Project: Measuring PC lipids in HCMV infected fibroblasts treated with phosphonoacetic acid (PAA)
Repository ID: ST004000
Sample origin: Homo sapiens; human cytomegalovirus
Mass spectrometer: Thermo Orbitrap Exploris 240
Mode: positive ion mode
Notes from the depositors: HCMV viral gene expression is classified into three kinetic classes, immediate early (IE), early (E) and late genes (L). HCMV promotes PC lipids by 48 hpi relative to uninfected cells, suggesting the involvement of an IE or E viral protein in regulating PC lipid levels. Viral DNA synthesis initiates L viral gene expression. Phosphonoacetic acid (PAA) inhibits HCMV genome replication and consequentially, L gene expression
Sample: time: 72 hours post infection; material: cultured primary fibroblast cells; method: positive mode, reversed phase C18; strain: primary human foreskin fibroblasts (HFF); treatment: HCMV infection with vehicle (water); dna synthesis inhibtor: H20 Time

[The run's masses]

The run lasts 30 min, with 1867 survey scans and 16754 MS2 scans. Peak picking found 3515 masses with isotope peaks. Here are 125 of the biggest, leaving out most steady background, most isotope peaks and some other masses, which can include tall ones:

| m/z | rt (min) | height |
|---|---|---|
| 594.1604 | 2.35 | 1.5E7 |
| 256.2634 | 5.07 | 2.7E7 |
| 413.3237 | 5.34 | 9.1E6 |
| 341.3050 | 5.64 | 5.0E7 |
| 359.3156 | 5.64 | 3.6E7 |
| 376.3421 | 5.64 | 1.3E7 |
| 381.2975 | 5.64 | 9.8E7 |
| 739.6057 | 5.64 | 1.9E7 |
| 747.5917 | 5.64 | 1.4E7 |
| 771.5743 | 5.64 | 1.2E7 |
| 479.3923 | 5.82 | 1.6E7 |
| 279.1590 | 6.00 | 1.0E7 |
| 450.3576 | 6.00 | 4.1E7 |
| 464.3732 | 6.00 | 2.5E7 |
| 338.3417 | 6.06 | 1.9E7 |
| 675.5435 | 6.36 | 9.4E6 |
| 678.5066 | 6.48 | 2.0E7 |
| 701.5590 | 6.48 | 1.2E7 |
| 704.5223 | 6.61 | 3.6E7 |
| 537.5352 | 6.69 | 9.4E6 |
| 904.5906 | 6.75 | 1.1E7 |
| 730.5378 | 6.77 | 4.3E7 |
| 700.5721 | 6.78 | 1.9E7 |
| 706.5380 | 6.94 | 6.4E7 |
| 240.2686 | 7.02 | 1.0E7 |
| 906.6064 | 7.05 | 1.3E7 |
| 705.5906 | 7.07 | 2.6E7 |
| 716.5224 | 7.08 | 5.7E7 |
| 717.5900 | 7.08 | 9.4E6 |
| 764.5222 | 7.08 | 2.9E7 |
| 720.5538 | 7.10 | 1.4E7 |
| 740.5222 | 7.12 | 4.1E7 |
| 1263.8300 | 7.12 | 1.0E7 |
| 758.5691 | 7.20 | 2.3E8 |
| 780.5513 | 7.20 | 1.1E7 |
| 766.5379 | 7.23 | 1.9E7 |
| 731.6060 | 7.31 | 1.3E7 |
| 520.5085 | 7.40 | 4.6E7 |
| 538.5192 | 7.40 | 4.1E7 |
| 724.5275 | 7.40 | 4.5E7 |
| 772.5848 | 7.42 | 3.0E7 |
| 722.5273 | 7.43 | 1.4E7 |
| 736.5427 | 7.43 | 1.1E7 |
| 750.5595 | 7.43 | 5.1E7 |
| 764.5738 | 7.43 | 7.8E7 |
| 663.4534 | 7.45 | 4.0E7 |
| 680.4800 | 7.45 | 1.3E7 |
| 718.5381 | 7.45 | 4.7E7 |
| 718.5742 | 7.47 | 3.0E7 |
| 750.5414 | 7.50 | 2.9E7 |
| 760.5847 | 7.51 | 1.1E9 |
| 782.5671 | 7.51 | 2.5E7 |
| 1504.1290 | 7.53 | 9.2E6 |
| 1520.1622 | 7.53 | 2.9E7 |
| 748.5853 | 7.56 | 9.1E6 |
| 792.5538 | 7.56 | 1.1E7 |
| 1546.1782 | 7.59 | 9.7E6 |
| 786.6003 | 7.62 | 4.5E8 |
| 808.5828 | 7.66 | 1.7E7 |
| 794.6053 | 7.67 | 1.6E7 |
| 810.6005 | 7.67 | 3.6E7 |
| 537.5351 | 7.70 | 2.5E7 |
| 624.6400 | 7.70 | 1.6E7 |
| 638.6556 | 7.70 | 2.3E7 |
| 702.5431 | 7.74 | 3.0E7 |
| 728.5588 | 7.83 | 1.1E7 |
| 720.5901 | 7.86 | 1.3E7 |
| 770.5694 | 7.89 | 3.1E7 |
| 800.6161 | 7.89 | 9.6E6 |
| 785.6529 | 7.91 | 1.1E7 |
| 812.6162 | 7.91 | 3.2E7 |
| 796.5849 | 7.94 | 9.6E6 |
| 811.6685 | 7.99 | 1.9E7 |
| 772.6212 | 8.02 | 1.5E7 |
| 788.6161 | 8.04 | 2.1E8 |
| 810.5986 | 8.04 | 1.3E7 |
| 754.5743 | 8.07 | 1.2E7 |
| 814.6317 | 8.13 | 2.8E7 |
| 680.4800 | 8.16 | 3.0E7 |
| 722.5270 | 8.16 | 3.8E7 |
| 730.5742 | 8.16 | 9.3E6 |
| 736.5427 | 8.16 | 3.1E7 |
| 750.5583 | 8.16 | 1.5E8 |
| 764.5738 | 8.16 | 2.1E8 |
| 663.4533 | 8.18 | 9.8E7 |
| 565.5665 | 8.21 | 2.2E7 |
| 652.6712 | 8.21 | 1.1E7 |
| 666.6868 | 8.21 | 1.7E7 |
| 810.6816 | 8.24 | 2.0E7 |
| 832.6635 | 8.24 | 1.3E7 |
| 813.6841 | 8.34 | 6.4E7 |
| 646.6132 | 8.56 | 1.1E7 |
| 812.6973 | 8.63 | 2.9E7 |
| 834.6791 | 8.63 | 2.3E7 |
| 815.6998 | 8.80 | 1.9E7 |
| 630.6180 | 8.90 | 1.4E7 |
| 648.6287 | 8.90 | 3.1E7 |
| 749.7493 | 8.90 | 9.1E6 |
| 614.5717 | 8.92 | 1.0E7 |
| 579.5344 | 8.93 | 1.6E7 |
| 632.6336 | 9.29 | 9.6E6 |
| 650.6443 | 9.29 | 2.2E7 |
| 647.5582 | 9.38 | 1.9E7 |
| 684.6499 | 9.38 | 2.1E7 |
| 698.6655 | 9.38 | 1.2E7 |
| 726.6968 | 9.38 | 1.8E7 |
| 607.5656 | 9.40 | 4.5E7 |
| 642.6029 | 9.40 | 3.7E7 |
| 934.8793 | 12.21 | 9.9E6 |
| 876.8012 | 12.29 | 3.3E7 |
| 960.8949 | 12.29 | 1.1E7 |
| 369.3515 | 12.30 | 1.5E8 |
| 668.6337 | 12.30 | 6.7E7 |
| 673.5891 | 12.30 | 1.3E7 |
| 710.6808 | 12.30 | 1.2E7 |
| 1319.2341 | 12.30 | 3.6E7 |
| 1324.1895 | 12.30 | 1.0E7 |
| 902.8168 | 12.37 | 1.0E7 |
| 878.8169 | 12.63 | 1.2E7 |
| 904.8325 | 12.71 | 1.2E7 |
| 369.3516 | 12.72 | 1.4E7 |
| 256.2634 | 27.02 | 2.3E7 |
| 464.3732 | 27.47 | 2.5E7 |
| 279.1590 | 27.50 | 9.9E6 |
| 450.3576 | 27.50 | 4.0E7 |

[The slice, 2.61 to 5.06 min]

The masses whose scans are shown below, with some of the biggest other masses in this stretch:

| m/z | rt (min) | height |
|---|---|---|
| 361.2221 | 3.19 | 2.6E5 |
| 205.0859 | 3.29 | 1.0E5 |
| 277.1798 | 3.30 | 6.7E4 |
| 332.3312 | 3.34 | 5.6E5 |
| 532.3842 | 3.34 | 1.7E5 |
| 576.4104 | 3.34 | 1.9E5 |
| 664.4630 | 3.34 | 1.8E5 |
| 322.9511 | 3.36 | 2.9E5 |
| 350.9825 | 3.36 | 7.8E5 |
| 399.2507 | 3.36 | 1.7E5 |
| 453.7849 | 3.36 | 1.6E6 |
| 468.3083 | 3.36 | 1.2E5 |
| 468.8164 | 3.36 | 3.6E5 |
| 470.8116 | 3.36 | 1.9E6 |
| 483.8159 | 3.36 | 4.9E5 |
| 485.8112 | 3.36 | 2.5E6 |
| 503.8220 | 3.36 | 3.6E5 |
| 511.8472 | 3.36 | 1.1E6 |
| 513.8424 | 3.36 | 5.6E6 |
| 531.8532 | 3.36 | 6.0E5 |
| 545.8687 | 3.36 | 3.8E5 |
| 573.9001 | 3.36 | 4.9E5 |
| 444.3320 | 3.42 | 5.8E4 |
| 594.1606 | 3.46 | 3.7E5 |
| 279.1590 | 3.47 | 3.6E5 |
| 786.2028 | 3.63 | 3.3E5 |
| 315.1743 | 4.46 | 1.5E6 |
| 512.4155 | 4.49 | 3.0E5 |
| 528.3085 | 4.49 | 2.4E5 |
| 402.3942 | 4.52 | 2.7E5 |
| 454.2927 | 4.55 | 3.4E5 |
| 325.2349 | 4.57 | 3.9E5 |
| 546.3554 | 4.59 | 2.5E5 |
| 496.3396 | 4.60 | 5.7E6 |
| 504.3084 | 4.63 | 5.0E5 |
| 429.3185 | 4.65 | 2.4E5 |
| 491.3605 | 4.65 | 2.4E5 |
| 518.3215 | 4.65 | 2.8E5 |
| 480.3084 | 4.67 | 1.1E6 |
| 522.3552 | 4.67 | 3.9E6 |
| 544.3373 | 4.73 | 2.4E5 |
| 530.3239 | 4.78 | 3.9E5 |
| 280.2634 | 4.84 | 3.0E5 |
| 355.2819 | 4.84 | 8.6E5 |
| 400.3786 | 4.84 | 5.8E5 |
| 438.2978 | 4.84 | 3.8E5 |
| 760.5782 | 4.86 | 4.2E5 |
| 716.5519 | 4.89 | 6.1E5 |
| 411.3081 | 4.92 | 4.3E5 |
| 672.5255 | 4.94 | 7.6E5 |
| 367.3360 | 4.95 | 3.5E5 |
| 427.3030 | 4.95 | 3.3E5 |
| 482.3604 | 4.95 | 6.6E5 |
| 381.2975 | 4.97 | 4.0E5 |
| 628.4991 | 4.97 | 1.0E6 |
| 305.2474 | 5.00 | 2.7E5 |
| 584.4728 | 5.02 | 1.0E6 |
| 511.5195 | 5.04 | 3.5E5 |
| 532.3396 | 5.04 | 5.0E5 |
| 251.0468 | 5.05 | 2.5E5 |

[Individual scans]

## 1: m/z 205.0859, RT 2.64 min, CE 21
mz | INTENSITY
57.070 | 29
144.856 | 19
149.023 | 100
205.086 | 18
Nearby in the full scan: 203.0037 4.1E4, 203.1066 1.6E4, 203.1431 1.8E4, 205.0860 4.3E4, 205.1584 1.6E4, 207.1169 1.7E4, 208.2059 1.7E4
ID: The ion is C12H13O3+. Estimated probability 1.00.
Peak assignments: 57.070 C4H9+ | 149.023 C8H5O3+ | 205.086 C12H13O3+ (precursor)

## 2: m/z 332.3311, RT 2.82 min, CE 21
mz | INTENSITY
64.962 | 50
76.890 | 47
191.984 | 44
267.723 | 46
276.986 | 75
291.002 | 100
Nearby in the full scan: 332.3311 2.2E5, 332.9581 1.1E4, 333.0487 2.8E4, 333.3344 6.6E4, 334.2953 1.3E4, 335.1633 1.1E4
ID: The ion is C23H42N+. A better scan would help confirm this. Some main peaks are unassigned, so the spectrum may be mixed.

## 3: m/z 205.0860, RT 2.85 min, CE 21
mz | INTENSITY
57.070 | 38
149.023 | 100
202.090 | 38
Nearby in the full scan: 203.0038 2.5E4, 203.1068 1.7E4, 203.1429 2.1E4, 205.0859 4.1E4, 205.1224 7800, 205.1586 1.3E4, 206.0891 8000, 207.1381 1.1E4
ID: The ion is C12H13O3+. Estimated probability 1.00.
Peak assignments: 57.070 C4H9+ | 149.023 C8H5O3+

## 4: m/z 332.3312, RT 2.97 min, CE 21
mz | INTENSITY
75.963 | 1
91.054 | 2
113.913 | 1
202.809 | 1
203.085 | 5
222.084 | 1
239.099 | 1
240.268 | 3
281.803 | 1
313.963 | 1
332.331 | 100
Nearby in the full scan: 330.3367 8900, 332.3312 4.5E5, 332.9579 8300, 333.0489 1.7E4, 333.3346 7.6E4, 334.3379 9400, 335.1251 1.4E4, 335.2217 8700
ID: The ion is C23H42N+. A better scan would help confirm this.

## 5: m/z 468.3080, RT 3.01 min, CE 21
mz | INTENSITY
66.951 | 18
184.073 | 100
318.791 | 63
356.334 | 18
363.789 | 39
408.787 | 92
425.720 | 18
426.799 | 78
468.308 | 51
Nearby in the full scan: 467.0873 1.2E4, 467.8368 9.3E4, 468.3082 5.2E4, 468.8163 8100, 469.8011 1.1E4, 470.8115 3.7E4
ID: The ion is C22H47NO7P+. Some main peaks are unassigned, so the spectrum may be mixed. The spectrum may be mixed.

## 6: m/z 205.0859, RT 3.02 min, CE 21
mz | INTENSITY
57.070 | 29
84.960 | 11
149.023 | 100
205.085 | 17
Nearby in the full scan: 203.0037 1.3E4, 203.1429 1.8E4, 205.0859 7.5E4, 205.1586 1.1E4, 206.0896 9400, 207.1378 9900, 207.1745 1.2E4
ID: The ion is C12H13O3+. Estimated probability 1.00.
Peak assignments: 57.070 C4H9+ | 149.023 C8H5O3+ | 205.085 C12H13O3+ (precursor)

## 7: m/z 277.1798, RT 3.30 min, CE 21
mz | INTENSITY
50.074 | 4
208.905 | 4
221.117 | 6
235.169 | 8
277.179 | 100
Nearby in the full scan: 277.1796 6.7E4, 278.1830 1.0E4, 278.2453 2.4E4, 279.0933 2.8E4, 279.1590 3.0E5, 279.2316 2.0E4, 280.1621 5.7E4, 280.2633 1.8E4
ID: The ion is C17H25O3+. Estimated probability 0.98.
Possible structures for C17H24O3 [M+H]+ (probability): 8% COc1cc(CC=C(C)C)c(O)c2c1CCC(C)(C)O2 | 4% COc1c2c(cc3c1OC(C)(C)CC3)OC(C)(C)CC2 | 88% none of these
Peak assignments: 221.117 C13H17O3+ | 235.169 C15H23O2+ | 277.179 C17H25O3+ (precursor)

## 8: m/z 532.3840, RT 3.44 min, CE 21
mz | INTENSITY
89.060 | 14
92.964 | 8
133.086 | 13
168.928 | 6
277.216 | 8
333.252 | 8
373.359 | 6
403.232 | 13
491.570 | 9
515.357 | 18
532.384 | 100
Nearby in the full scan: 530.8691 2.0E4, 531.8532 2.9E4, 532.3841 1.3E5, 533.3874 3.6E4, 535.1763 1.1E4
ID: The ion is C28H54NO8+. Estimated probability 0.99.
Peak assignments: 277.216 C18H29O2+ | 403.232 C20H35O8+ | 515.357 C28H51O8+ | 532.384 C28H54NO8+ (precursor)

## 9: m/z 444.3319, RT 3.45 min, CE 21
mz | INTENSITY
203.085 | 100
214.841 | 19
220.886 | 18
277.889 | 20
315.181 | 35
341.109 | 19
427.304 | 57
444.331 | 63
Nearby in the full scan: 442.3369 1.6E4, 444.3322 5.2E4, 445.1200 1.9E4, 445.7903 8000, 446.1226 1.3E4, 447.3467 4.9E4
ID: Ion formula probably C24H46NO6+.

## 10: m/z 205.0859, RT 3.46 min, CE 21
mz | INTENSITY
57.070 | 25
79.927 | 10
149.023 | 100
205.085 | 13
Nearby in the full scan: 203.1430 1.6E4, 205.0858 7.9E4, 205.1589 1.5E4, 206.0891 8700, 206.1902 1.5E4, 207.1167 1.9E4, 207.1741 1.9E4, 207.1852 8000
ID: The ion is C12H13O3+. Estimated probability 1.00.
Peak assignments: 57.070 C4H9+ | 149.023 C8H5O3+ | 205.085 C12H13O3+ (precursor)

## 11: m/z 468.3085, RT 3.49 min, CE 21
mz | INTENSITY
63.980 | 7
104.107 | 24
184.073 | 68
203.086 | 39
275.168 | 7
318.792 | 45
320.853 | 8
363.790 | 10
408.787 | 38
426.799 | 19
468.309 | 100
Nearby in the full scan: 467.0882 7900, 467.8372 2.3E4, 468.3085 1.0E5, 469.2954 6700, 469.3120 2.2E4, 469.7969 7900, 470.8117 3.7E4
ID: lysophosphatidylcholine; LPC 14:0; C22H46NO7P; [M+H]+. The spectrum gives chain length, not branching or attachment site.
Peak assignments: 104.107 C5H14NO+ | 184.073 C5H15NO4P+ | 468.309 C22H47NO7P+ (precursor)

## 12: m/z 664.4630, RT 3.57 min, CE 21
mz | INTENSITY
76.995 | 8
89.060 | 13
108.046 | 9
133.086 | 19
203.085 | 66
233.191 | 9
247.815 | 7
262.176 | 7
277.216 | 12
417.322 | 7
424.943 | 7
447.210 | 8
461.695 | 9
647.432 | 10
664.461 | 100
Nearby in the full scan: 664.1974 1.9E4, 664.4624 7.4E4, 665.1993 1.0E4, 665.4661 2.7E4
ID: Ion formula probably C34H66NO11+. Estimated probability 0.51.
Possible structures for C34H62O11 [M+NH4]+ (probability): 16% Oxtoxynol-10, CC(C)(C)CC(C)(C)c1ccc(OCCOCCOCCOCCOCCOCCOCCOCCOCCOCCO)cc1 | 84% none of these
Peak assignments: 89.060 C4H9O2+ | 133.086 C6H13O3+ | 203.085 C16H11+ | 277.216 C18H29O2+ | 664.461 C34H66NO11+ (precursor)

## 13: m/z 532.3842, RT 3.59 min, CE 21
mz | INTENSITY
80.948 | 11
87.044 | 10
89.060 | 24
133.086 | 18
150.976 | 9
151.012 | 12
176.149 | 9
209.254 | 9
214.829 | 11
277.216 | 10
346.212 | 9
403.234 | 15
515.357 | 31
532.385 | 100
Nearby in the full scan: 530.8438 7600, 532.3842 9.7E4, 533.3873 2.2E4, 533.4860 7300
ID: Ion formula probably C28H54NO8+. Estimated probability 0.61.
Peak assignments: 87.044 C4H7O2+ | 277.216 C18H29O2+ | 515.357 C28H51O8+ | 532.385 C28H54NO8+ (precursor)

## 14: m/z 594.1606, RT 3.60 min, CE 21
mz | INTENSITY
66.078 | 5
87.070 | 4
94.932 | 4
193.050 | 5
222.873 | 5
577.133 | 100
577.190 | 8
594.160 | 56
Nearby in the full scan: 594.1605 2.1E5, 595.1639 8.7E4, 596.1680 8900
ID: Mass differences fit NH3 to 577.133. Formula candidates: C30H28NO12+ 0.77. Top candidate: [M+NH4]+ of C30H24O12. Under C30H28NO12+: peaks explained: 577.133 C30H25O12+, 193.050 C10H9O4+.

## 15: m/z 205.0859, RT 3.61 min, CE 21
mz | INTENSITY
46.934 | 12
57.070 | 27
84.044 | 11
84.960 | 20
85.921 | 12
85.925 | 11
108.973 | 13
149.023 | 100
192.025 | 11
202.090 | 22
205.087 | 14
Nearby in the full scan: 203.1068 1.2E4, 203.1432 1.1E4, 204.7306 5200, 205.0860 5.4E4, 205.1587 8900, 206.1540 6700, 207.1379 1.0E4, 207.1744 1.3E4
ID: The ion is C12H13O3+. Estimated probability 0.97.
Peak assignments: 57.070 C4H9+ | 149.023 C8H5O3+ | 205.087 C12H13O3+ (precursor)

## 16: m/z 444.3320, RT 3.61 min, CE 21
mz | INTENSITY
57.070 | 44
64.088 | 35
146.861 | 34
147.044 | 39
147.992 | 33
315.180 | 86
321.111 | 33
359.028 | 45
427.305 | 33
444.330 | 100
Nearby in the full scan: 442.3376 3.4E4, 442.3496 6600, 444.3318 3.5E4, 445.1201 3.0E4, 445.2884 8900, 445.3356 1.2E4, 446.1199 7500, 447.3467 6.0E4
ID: Ion formula probably C24H46NO6+. Estimated probability 0.83.
Peak assignments: 57.070 C4H9+ | 147.044 C9H7O2+ | 315.180 C16H27O6+ | 427.305 C24H43O6+ | 444.330 C24H46NO6+ (precursor)

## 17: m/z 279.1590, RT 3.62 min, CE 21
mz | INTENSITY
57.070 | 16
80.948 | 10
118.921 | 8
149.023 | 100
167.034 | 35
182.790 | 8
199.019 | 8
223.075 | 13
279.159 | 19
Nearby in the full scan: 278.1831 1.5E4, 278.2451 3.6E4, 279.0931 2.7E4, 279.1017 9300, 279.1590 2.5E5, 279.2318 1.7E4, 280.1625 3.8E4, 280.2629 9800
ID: [M+H]+ of C16H22O4; best candidate, uncertain: MEHP, CCCCC(CC)COC(=O)c1ccccc1C(=O)O. Estimated probability 0.65. Likely class: Benzene and substituted derivatives.
Possible structures for C16H22O4 [M+H]+ (probability): 65% MEHP, CCCCC(CC)COC(=O)c1ccccc1C(=O)O | 4% Octyl hydrogen phthalate, CCCCCCCCOC(=O)c1ccccc1C(=O)O | 31% none of these
Peak assignments: 57.070 C4H9+ | 149.023 C8H5O3+ | 167.034 C8H7O4+ | 279.159 C16H23O4+ (precursor)

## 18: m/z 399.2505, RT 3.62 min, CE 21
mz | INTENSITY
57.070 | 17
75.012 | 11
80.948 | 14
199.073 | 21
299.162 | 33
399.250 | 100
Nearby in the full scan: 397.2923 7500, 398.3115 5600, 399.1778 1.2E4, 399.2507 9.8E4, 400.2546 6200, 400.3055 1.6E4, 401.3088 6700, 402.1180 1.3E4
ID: Likely Tri(butoxyethyl)phosphate, CCCCOCCOP(=O)(OCCOCCCC)OCCOCCCC or a close isomer (C18H39O7P, [M+H]+). Estimated probability 0.83. Likely class: Organic phosphoric acids and derivatives.
Possible structures for C18H39O7P [M+H]+ (probability): 58% Tri(butoxyethyl)phosphate, CCCCOCCOP(=O)(OCCOCCCC)OCCOCCCC | 6% tris[1-(2-methylpropoxy)ethyl] phosphate, CC(C)COC(C)OP(=O)(OC(C)OCC(C)C)OC(C)OCC(C)C | 36% none of these
Peak assignments: 57.070 C4H9+ | 199.073 C6H16O5P+ | 299.162 C12H28O6P+ | 399.250 C18H40O7P+ (precursor)

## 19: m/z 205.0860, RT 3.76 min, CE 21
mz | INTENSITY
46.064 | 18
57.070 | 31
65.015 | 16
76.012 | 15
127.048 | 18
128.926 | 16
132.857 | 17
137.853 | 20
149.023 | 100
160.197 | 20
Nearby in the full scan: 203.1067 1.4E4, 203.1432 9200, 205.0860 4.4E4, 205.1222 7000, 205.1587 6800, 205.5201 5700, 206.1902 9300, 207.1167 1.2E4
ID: Ion formula probably C12H13O3+.

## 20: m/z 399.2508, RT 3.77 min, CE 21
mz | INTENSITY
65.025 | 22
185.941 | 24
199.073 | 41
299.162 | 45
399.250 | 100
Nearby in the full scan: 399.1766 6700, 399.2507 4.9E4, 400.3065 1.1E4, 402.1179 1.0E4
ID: Tentatively Tri(butoxyethyl)phosphate, CCCCOCCOP(=O)(OCCOCCCC)OCCOCCCC or a related isomer (C18H39O7P, [M+H]+). Estimated probability 0.63. Likely class: Organic phosphoric acids and derivatives.
Possible structures for C18H39O7P [M+H]+ (probability): 55% Tri(butoxyethyl)phosphate, CCCCOCCOP(=O)(OCCOCCCC)OCCOCCCC | 45% none of these
Peak assignments: 199.073 C6H16O5P+ | 299.162 C12H28O6P+ | 399.250 C18H40O7P+ (precursor)

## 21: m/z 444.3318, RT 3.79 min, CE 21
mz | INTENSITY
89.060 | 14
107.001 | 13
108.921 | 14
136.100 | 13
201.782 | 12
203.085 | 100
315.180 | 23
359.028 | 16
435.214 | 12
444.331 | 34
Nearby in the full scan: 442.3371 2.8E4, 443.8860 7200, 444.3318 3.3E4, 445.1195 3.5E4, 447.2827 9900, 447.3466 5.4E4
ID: Ion formula probably C24H46NO6+. A better scan would help confirm this.

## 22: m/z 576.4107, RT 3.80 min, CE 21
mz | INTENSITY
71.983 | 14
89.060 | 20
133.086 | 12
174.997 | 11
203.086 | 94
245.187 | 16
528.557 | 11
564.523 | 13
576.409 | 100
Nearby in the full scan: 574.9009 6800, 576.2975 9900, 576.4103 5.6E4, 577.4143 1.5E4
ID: Formula candidates: C30H58NO9+ 0.62. Under C30H58NO9+: assigned ions: 203.086 C16H11+, 133.086 C6H13O3+, 89.060 C4H9O2+.

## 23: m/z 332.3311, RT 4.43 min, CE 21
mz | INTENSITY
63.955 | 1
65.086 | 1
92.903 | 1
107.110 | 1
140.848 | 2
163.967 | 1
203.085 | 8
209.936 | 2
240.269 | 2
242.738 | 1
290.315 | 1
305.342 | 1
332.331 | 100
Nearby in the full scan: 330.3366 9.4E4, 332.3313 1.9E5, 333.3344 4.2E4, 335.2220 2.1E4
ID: Ion formula probably C23H42N+.

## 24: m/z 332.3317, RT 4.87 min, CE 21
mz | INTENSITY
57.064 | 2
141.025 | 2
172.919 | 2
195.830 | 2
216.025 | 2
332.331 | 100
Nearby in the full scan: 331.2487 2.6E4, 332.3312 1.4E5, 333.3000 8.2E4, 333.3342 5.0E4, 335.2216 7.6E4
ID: Ion formula probably C23H42N+. A better scan would help confirm this.

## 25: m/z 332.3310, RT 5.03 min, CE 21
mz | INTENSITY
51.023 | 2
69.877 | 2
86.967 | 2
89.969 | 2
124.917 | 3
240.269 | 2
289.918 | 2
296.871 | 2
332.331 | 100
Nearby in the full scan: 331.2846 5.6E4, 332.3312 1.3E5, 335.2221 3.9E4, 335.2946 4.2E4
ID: Ion formula probably C23H42N+.

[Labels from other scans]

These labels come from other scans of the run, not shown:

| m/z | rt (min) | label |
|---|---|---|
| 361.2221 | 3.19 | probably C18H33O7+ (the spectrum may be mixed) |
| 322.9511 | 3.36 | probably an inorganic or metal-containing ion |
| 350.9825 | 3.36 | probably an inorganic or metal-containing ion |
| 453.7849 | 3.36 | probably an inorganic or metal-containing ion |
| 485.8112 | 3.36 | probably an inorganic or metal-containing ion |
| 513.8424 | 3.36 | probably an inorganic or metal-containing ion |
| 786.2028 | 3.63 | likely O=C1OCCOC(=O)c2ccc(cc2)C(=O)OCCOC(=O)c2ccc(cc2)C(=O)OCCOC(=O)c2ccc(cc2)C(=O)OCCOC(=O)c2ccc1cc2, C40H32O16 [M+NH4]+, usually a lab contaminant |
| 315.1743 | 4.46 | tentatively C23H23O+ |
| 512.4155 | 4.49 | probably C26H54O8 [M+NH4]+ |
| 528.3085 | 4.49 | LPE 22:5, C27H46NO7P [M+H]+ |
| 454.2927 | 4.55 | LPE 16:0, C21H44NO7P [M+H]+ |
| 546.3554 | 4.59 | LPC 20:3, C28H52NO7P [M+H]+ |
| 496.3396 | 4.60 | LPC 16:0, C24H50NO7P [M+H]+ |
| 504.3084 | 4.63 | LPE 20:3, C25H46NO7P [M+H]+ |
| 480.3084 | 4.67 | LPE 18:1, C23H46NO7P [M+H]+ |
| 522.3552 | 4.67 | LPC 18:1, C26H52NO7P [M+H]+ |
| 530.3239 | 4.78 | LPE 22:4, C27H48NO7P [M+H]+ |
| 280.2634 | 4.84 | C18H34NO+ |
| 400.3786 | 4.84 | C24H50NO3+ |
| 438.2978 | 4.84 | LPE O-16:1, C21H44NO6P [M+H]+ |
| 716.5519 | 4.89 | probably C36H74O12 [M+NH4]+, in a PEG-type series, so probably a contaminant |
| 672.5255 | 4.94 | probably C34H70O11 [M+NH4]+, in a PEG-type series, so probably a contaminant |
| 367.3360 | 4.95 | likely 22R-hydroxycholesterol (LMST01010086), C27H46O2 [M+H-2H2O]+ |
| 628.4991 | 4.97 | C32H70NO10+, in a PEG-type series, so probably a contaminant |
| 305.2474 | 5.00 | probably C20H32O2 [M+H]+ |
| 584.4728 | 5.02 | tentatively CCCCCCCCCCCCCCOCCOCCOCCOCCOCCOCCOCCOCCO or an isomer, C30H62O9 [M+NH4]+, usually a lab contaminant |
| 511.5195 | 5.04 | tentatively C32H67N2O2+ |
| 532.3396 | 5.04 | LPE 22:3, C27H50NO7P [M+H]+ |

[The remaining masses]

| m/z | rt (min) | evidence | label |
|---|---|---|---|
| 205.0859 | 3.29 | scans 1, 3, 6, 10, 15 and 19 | C12H13O3+ |
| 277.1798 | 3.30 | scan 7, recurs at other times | C17H25O3+ (perhaps background, or a peak's tail) |
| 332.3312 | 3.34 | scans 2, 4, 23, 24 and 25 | probably C23H42N+ (the spectrum may be mixed) |
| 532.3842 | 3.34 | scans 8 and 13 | C28H54NO8+ |
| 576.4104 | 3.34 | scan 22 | unlabelled |
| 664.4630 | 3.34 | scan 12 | tentatively C34H66NO11+ |
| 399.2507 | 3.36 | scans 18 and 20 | likely Tri(butoxyethyl)phosphate or an isomer, C18H39O7P [M+H]+, usually a lab contaminant |
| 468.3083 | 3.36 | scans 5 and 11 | LPC 14:0, C22H46NO7P [M+H]+ |
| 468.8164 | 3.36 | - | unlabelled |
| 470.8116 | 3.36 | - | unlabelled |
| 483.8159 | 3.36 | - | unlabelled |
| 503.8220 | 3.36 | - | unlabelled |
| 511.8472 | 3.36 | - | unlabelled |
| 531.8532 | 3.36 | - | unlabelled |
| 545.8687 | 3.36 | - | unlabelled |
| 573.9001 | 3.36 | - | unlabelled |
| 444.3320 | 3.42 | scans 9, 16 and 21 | tentatively C24H46NO6+ |
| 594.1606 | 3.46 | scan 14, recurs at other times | unlabelled (perhaps background, or a peak's tail) |
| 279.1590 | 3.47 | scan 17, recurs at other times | tentatively MEHP, C16H22O4 [M+H]+, usually a lab contaminant (perhaps background, or a peak's tail) |
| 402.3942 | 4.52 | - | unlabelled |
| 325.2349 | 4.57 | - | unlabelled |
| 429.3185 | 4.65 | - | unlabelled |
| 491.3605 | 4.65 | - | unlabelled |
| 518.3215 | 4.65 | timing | probably [M+Na]+ of the molecule that gives 496.3396 (LPC 16:0) |
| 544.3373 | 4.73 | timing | probably [M+Na]+ of the molecule that gives 522.3552 (LPC 18:1) |
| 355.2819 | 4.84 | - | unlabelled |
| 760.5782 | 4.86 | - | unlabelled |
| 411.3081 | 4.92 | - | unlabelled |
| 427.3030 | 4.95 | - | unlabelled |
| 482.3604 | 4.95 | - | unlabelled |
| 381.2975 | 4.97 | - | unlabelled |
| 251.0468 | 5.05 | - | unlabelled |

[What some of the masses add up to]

- At 4.60 min, 2 masses probably come from one molecule, LPC 16:0 (C24H50NO7P): 496.3396 [M+H]+ and 518.3215 [M+Na]+.
- At 4.67 min, 2 masses probably come from one molecule, LPC 18:1 (C26H52NO7P): 522.3552 [M+H]+ and 544.3373 [M+Na]+.